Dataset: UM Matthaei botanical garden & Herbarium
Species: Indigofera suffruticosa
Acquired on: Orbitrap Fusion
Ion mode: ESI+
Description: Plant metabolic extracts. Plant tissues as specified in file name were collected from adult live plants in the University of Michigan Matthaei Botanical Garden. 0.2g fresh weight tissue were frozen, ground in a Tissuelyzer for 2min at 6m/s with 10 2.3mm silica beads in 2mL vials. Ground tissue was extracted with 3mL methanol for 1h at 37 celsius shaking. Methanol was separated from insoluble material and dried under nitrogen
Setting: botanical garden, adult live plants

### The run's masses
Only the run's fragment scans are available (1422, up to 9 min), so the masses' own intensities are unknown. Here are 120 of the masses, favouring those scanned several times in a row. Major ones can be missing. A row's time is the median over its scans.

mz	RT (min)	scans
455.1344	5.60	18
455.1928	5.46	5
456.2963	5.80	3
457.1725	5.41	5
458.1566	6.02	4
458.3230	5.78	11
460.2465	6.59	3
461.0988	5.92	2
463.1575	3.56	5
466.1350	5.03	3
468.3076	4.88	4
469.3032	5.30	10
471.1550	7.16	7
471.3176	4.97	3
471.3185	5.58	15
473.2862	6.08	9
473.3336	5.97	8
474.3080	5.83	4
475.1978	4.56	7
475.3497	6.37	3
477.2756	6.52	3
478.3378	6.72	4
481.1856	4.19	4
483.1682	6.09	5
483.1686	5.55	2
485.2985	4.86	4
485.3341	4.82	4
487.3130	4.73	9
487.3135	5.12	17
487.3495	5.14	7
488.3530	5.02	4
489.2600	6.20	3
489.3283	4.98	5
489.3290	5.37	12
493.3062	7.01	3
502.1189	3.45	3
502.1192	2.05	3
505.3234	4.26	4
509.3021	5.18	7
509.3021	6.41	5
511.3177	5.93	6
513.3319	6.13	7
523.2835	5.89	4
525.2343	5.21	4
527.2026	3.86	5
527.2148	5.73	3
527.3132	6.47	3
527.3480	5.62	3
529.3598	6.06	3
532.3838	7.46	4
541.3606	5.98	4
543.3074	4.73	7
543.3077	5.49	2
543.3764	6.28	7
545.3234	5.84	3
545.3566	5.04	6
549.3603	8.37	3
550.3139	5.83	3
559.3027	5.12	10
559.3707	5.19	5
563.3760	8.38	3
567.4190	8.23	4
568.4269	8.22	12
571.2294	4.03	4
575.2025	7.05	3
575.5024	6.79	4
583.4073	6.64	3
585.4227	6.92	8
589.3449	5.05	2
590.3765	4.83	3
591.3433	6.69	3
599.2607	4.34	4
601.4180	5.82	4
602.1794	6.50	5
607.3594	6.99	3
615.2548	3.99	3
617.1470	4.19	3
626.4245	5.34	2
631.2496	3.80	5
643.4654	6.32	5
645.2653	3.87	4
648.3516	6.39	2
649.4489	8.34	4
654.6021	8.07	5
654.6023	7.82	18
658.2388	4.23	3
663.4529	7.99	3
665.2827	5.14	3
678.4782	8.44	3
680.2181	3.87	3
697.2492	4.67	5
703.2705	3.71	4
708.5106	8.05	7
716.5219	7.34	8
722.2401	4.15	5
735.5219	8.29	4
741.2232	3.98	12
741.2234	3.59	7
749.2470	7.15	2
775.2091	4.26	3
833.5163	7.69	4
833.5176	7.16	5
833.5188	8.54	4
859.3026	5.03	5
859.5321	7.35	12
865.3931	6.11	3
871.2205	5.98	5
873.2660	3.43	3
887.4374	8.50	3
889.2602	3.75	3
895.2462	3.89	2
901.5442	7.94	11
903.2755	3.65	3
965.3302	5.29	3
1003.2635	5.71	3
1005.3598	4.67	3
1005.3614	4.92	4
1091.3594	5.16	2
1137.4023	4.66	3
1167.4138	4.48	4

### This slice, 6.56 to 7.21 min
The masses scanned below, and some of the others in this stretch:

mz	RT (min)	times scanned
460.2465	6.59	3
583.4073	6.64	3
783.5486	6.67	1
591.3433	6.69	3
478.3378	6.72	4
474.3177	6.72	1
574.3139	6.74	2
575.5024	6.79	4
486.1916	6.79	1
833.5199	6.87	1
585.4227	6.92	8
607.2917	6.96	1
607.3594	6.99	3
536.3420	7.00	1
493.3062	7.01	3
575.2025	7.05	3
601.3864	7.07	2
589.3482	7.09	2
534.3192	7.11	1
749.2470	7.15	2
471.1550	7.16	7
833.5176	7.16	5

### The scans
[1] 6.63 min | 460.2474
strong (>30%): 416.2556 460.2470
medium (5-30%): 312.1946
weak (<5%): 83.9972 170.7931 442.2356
Tentative formulas, best first: C22H39NO7P+ 0.22. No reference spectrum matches.

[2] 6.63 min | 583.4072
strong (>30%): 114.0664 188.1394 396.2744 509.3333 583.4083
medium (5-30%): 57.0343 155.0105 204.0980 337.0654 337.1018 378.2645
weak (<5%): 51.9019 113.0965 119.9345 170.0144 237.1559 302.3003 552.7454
Fragments with one fitting formula: 57.0343 C3H5O+. Tentative formulas, best first: C30H55N4O7+ 0.10. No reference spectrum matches.

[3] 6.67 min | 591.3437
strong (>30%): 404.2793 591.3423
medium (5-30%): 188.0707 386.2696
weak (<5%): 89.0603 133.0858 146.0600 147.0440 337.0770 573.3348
Ion C35H47N2O6+, likely [M+H]+ of C35H46N2O6; structure open. Estimated probability 0.74.
Annotated peaks:
146.0600: C9H8NO+
188.0707: C11H10NO2+
386.2696: C24H36NO3+
404.2793: C24H38NO4+ (C11H9NO2 lost)
591.3423: precursor

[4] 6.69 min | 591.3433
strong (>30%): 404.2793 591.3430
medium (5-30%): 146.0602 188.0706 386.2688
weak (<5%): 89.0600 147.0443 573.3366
Ion C35H47N2O6+, likely [M+H]+ of C35H46N2O6; structure open. Estimated probability 0.76.
Annotated peaks:
146.0602: C9H8NO+
188.0706: C11H10NO2+
386.2688: C24H36NO3+
404.2793: C24H38NO4+ (C11H9NO2 lost)
591.3430: precursor

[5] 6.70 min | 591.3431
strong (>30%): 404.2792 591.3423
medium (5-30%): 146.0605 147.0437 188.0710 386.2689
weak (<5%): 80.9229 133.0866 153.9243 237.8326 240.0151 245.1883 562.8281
Ion C35H47N2O6+, likely [M+H]+ of C35H46N2O6; structure open. Estimated probability 0.74.
Annotated peaks:
146.0605: C9H8NO+
147.0437: C9H7O2+
188.0710: C11H10NO2+
386.2689: C24H36NO3+
404.2792: C24H38NO4+ (C11H9NO2 lost)
591.3423: precursor

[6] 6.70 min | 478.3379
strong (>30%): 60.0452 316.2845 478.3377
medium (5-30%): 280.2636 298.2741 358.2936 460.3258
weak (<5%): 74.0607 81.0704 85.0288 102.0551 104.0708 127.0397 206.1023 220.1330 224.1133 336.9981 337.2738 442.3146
Tentatively the lipid HexCer 18:0;O2 (C24H47NO8, [M+H]+). Estimated probability 0.62.
Annotated peaks:
60.0452: C2H6NO+
85.0288: C4H5O2+
224.1133: C8H18NO6+
280.2636: C18H34NO+ (C6H14O7 lost)
298.2741: C18H36NO2+ (C6H12O6 lost)
316.2845: C18H38NO3+ (C6H10O5 lost)
358.2936: C20H40NO4+ (C4H8O4 lost)
460.3258: C24H46NO7+ (H2O lost)
478.3377: precursor

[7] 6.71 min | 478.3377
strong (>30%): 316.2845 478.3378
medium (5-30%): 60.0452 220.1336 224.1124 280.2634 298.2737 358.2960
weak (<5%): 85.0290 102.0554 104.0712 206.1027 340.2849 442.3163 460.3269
The ion is C24H48NO8+. Estimated probability 0.96.
Annotated peaks:
60.0452: C2H6NO+
85.0290: C4H5O2+
206.1027: C8H16NO5+
220.1336: C13H18NO2+
224.1124: C8H18NO6+
280.2634: C18H34NO+ (C6H14O7 lost)
298.2737: C18H36NO2+ (C6H12O6 lost)
316.2845: C18H38NO3+ (C6H10O5 lost)
358.2960: C20H40NO4+ (C4H8O4 lost)
478.3378: precursor

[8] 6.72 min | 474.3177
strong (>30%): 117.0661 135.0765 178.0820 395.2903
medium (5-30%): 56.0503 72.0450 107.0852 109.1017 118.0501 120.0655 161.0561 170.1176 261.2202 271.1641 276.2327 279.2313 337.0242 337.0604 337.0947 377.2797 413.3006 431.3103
Fragments with one fitting formula: 120.0655 C4H10NO3+, 118.0501 C4H8NO3+, 117.0661 C4H9N2O2+, 109.1017 C8H13+, 107.0852 C8H11+, 72.0450 C3H6NO+, 56.0503 C3H6N+. No confident formula. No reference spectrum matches.

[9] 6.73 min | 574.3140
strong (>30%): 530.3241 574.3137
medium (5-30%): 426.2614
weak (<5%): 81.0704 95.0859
Ion formula probably C33H45NNaO6+. Estimated probability 0.67.
Annotated peaks:
95.0859: C7H11+
426.2614: C24H37NNaO4+ (C9H8O2 lost)
530.3241: C32H45NNaO4+ (CO2 lost)
574.3137: precursor

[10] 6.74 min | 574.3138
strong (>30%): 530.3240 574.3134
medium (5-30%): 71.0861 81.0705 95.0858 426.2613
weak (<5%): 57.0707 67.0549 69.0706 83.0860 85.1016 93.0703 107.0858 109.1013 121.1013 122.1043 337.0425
Ion formula probably C33H45NNaO6+. Estimated probability 0.67.
Annotated peaks:
57.0707: C4H9+
71.0861: C5H11+
81.0705: C6H9+
95.0858: C7H11+
426.2613: C24H37NNaO4+ (C9H8O2 lost)
530.3240: C32H45NNaO4+ (CO2 lost)
574.3134: precursor

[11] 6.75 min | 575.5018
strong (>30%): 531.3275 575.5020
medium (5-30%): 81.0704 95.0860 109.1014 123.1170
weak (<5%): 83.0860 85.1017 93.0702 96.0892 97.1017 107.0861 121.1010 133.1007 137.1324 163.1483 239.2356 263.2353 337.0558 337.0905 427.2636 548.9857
The ion is C37H67O4+. This scan alone may not settle the call. Estimated probability 0.92.
Annotated peaks:
81.0704: C6H9+
83.0860: C6H11+
85.1017: C6H13+
93.0702: C7H9+
95.0860: C7H11+
97.1017: C7H13+
107.0861: C8H11+
109.1014: C8H13+
121.1010: C9H13+
123.1170: C9H15+
137.1324: C10H17+
163.1483: C12H19+
575.5020: precursor

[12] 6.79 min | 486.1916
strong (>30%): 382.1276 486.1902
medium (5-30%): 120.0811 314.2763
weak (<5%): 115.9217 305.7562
Ion formula probably C29H28NO6+. Estimated probability 0.56.
Annotated peaks:
120.0811: C8H10N+
382.1276: C21H20NO6+ (C8H8 lost)
486.1902: precursor
Possible structures for C29H27NO6 [M+H]+ (probability):
CC(C)c1cccc(OCC(=O)Oc2ccc3cc(C(=O)NC(C)c4ccccc4)c(=O)oc3c2)c1 0.16
CCCc1ccc(OCC(=O)Oc2ccc3cc(C(=O)NC(C)c4ccccc4)c(=O)oc3c2)cc1 0.05
Cc1cc(C)c(C)c(OCC(=O)Oc2ccc3cc(C(=O)NC(C)c4ccccc4)c(=O)oc3c2)c1 0.04
CC(C)c1ccc(OCC(=O)Oc2ccc3cc(C(=O)NC(C)c4ccccc4)c(=O)oc3c2)cc1 0.03
Cc1ccc(C)c(OCC(=O)Oc2ccc3cc(C(=O)NC(C)c4ccccc4)c(=O)oc3c2)c1C 0.03
something else 0.69

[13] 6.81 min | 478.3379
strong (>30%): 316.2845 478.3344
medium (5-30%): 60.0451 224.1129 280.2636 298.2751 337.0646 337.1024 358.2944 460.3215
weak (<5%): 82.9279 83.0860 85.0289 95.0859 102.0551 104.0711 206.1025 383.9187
Tentatively the lipid HexCer 18:0;O2 (C24H47NO8, [M+H]+). Estimated probability 0.62.
Annotated peaks:
60.0451: C2H6NO+
206.1025: C8H16NO5+
224.1129: C8H18NO6+
280.2636: C18H34NO+ (C6H14O7 lost)
298.2751: C18H36NO2+ (C6H12O6 lost)
316.2845: C18H38NO3+ (C6H10O5 lost)
358.2944: C20H40NO4+ (C4H8O4 lost)
478.3344: precursor

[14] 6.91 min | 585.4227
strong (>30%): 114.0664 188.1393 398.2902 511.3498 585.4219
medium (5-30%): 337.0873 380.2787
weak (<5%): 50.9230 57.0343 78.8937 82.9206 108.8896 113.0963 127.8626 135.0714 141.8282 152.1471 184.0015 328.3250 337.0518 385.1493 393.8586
Tentative formulas, best first: C30H57N4O7+ 0.09. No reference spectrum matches.

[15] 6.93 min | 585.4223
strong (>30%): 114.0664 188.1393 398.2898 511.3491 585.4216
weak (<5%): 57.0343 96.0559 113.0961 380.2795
Tentative formulas, best first: C30H57N4O7+ 0.11. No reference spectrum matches.

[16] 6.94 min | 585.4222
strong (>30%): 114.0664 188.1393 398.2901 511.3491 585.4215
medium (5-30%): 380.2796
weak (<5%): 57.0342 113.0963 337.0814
Tentative formulas, best first: C30H57N4O7+ 0.14. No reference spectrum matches.

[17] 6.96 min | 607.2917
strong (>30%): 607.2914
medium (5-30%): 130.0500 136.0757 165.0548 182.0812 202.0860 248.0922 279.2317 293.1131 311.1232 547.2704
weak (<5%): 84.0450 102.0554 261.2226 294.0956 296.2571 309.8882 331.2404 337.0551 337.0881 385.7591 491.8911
Precursor loses C2H4O2 to 547.2704. Fragments with one fitting formula: 130.0500 C5H8NO3+, 102.0554 C4H8NO2+, 84.0450 C4H6NO+. No confident formula. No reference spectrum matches.

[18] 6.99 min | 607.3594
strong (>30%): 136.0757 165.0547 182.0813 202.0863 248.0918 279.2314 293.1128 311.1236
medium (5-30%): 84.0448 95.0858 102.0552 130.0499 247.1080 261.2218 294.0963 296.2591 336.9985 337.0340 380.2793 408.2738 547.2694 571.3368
Ion C32H51N2O9+, likely [M+H]+ of C32H50N2O9; structure open. Estimated probability 0.98.
Annotated peaks:
84.0448: C4H6NO+
95.0858: C7H11+
102.0552: C4H8NO2+
130.0499: C5H8NO3+
136.0757: C8H10NO+
165.0547: C9H9O3+
182.0813: C9H12NO3+
202.0863: C12H12NO2+
247.1080: C13H15N2O3+
248.0918: C13H14NO4+
261.2218: C18H29O+
279.2314: C18H31O2+
293.1128: C14H17N2O5+
294.0963: C14H16NO6+
296.2591: C18H34NO2+
311.1236: C14H19N2O6+
380.2793: C22H38NO4+
408.2738: C23H38NO5+ (C9H13NO4 lost)
571.3368: C32H47N2O7+ (2 H2O lost)
Possible structures for C32H50N2O9 [M+H]+ (probability):
O=C(O)CCCCCCCCCCCCCCCCC(=O)NC(CCC(=O)NC(Cc1ccc(O)cc1)C(=O)O)C(=O)O (in silico) 0.15
something else 0.85

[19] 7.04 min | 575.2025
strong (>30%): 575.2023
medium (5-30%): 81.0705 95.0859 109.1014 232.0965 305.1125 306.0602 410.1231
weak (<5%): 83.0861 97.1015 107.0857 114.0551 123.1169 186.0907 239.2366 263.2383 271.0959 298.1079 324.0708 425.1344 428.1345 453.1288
Fragments with one fitting formula: 123.1169 C9H15+, 114.0551 C5H8NO2+, 109.1014 C8H13+, 107.0857 C8H11+, 97.1015 C7H13+, 95.0859 C7H11+, 83.0861 C6H11+, 81.0705 C6H9+. Tentative formulas, best first: C31H31N2O9+ 0.11. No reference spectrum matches.

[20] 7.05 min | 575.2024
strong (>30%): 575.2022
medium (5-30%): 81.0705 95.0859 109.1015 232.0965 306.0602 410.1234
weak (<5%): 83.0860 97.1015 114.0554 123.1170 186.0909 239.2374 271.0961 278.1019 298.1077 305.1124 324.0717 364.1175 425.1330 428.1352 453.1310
Tentative formulas, best first: C31H31N2O9+ 0.51. Top candidate: [M+H]+ of C31H30N2O9. Under C31H31N2O9+: peaks explained: 453.1310 C23H21N2O8+, 428.1352 C22H22NO8+, 425.1330 C22H21N2O7+, 410.1234 C22H20NO7+, 364.1175 C21H18NO5+, 324.0717 C14H14NO8+, 306.0602 C14H12NO7+, 305.1124 C15H17N2O5+, 298.1077 C17H16NO4+, 278.1019 C14H16NO5+, 271.0961 C16H15O4+, 232.0965 C13H14NO3+, 186.0909 C12H12NO+, 123.1170 C9H15+, 114.0554 C5H8NO2+, 109.1015 C8H13+, 97.1015 C7H13+, 95.0859 C7H11+, 83.0860 C6H11+, 81.0705 C6H9+. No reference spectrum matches.

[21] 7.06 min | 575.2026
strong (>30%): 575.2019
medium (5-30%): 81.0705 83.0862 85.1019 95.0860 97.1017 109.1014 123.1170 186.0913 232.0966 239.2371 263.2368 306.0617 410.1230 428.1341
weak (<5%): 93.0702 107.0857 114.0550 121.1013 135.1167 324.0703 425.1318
Fragments with one fitting formula: 135.1167 C10H15+, 123.1170 C9H15+, 121.1013 C9H13+, 114.0550 C5H8NO2+, 109.1014 C8H13+, 107.0857 C8H11+, 97.1017 C7H13+, 95.0860 C7H11+, 93.0702 C7H9+, 85.1019 C6H13+, 83.0862 C6H11+, 81.0705 C6H9+. Tentative formulas, best first: C31H31N2O9+ 0.12. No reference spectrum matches.

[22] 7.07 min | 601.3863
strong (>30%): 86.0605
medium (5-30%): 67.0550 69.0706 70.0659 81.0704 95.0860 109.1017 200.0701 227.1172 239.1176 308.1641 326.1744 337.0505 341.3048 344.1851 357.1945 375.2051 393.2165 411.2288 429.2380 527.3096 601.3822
Ion formula probably C34H53N2O7+. Estimated probability 0.51.
Annotated peaks:
67.0550: C5H7+
69.0706: C5H9+
70.0659: C4H8N+
81.0704: C6H9+
86.0605: C4H8NO+
95.0860: C7H11+
109.1017: C8H13+
200.0701: C12H10NO2+
227.1172: C14H15N2O+
239.1176: C15H15N2O+
308.1641: C20H22NO2+
326.1744: C20H24NO3+
341.3048: C21H41O3+
344.1851: C20H26NO4+
411.2288: C24H31N2O4+ (C10H22O3 lost)
429.2380: C24H33N2O5+ (C10H20O2 lost)
527.3096: C30H43N2O6+ (C4H10O lost)
601.3822: precursor

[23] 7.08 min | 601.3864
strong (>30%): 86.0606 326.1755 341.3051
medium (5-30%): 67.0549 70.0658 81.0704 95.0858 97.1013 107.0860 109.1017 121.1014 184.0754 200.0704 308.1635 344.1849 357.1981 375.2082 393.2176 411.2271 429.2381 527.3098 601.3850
Ion formula probably C34H53N2O7+. Estimated probability 0.51.
Annotated peaks:
67.0549: C5H7+
70.0658: C4H8N+
81.0704: C6H9+
86.0606: C4H8NO+
95.0858: C7H11+
97.1013: C7H13+
107.0860: C8H11+
109.1017: C8H13+
121.1014: C9H13+
184.0754: C12H10NO+
200.0704: C12H10NO2+
308.1635: C20H22NO2+
326.1755: C20H24NO3+
341.3051: C21H41O3+
344.1849: C20H26NO4+
411.2271: C24H31N2O4+ (C10H22O3 lost)
429.2381: C24H33N2O5+ (C10H20O2 lost)
527.3098: C30H43N2O6+ (C4H10O lost)
601.3850: precursor

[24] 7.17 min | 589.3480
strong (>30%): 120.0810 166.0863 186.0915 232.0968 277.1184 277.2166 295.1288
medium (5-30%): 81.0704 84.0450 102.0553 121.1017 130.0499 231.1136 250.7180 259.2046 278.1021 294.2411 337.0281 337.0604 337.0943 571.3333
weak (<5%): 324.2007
Ion C32H49N2O8+, likely [M+H]+ of C32H48N2O8; structure open. Estimated probability 0.95.
Annotated peaks:
81.0704: C6H9+
84.0450: C4H6NO+
102.0553: C4H8NO2+
120.0810: C8H10N+
121.1017: C9H13+
130.0499: C5H8NO3+
166.0863: C9H12NO2+
186.0915: C12H12NO+
231.1136: C13H15N2O2+
232.0968: C13H14NO3+
259.2046: C18H27O+
277.1184: C14H17N2O4+
277.2166: C18H29O2+
278.1021: C14H16NO5+
295.1288: C14H19N2O5+
324.2007: C14H30NO7+

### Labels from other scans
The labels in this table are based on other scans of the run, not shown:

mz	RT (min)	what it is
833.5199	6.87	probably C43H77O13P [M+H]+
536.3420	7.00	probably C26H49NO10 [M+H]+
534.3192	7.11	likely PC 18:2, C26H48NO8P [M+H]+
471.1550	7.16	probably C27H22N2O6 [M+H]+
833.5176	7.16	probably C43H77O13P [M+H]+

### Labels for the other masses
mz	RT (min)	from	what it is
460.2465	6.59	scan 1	unassigned
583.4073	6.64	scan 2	unassigned
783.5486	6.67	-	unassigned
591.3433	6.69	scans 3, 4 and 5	probably C35H46N2O6 [M+H]+
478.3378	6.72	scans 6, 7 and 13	tentatively HexCer 18:0;O2, C24H47NO8 [M+H]+
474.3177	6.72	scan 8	unassigned
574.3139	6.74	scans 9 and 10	tentatively C33H45NNaO6+
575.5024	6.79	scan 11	probably C37H67O4+
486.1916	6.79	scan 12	tentatively C29H28NO6+
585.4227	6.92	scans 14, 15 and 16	unassigned
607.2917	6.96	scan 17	unassigned
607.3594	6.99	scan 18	probably C32H50N2O9 [M+H]+
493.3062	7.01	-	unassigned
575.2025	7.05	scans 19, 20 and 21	unassigned
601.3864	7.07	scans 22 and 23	tentatively C34H53N2O7+
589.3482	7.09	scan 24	probably C32H48N2O8 [M+H]+
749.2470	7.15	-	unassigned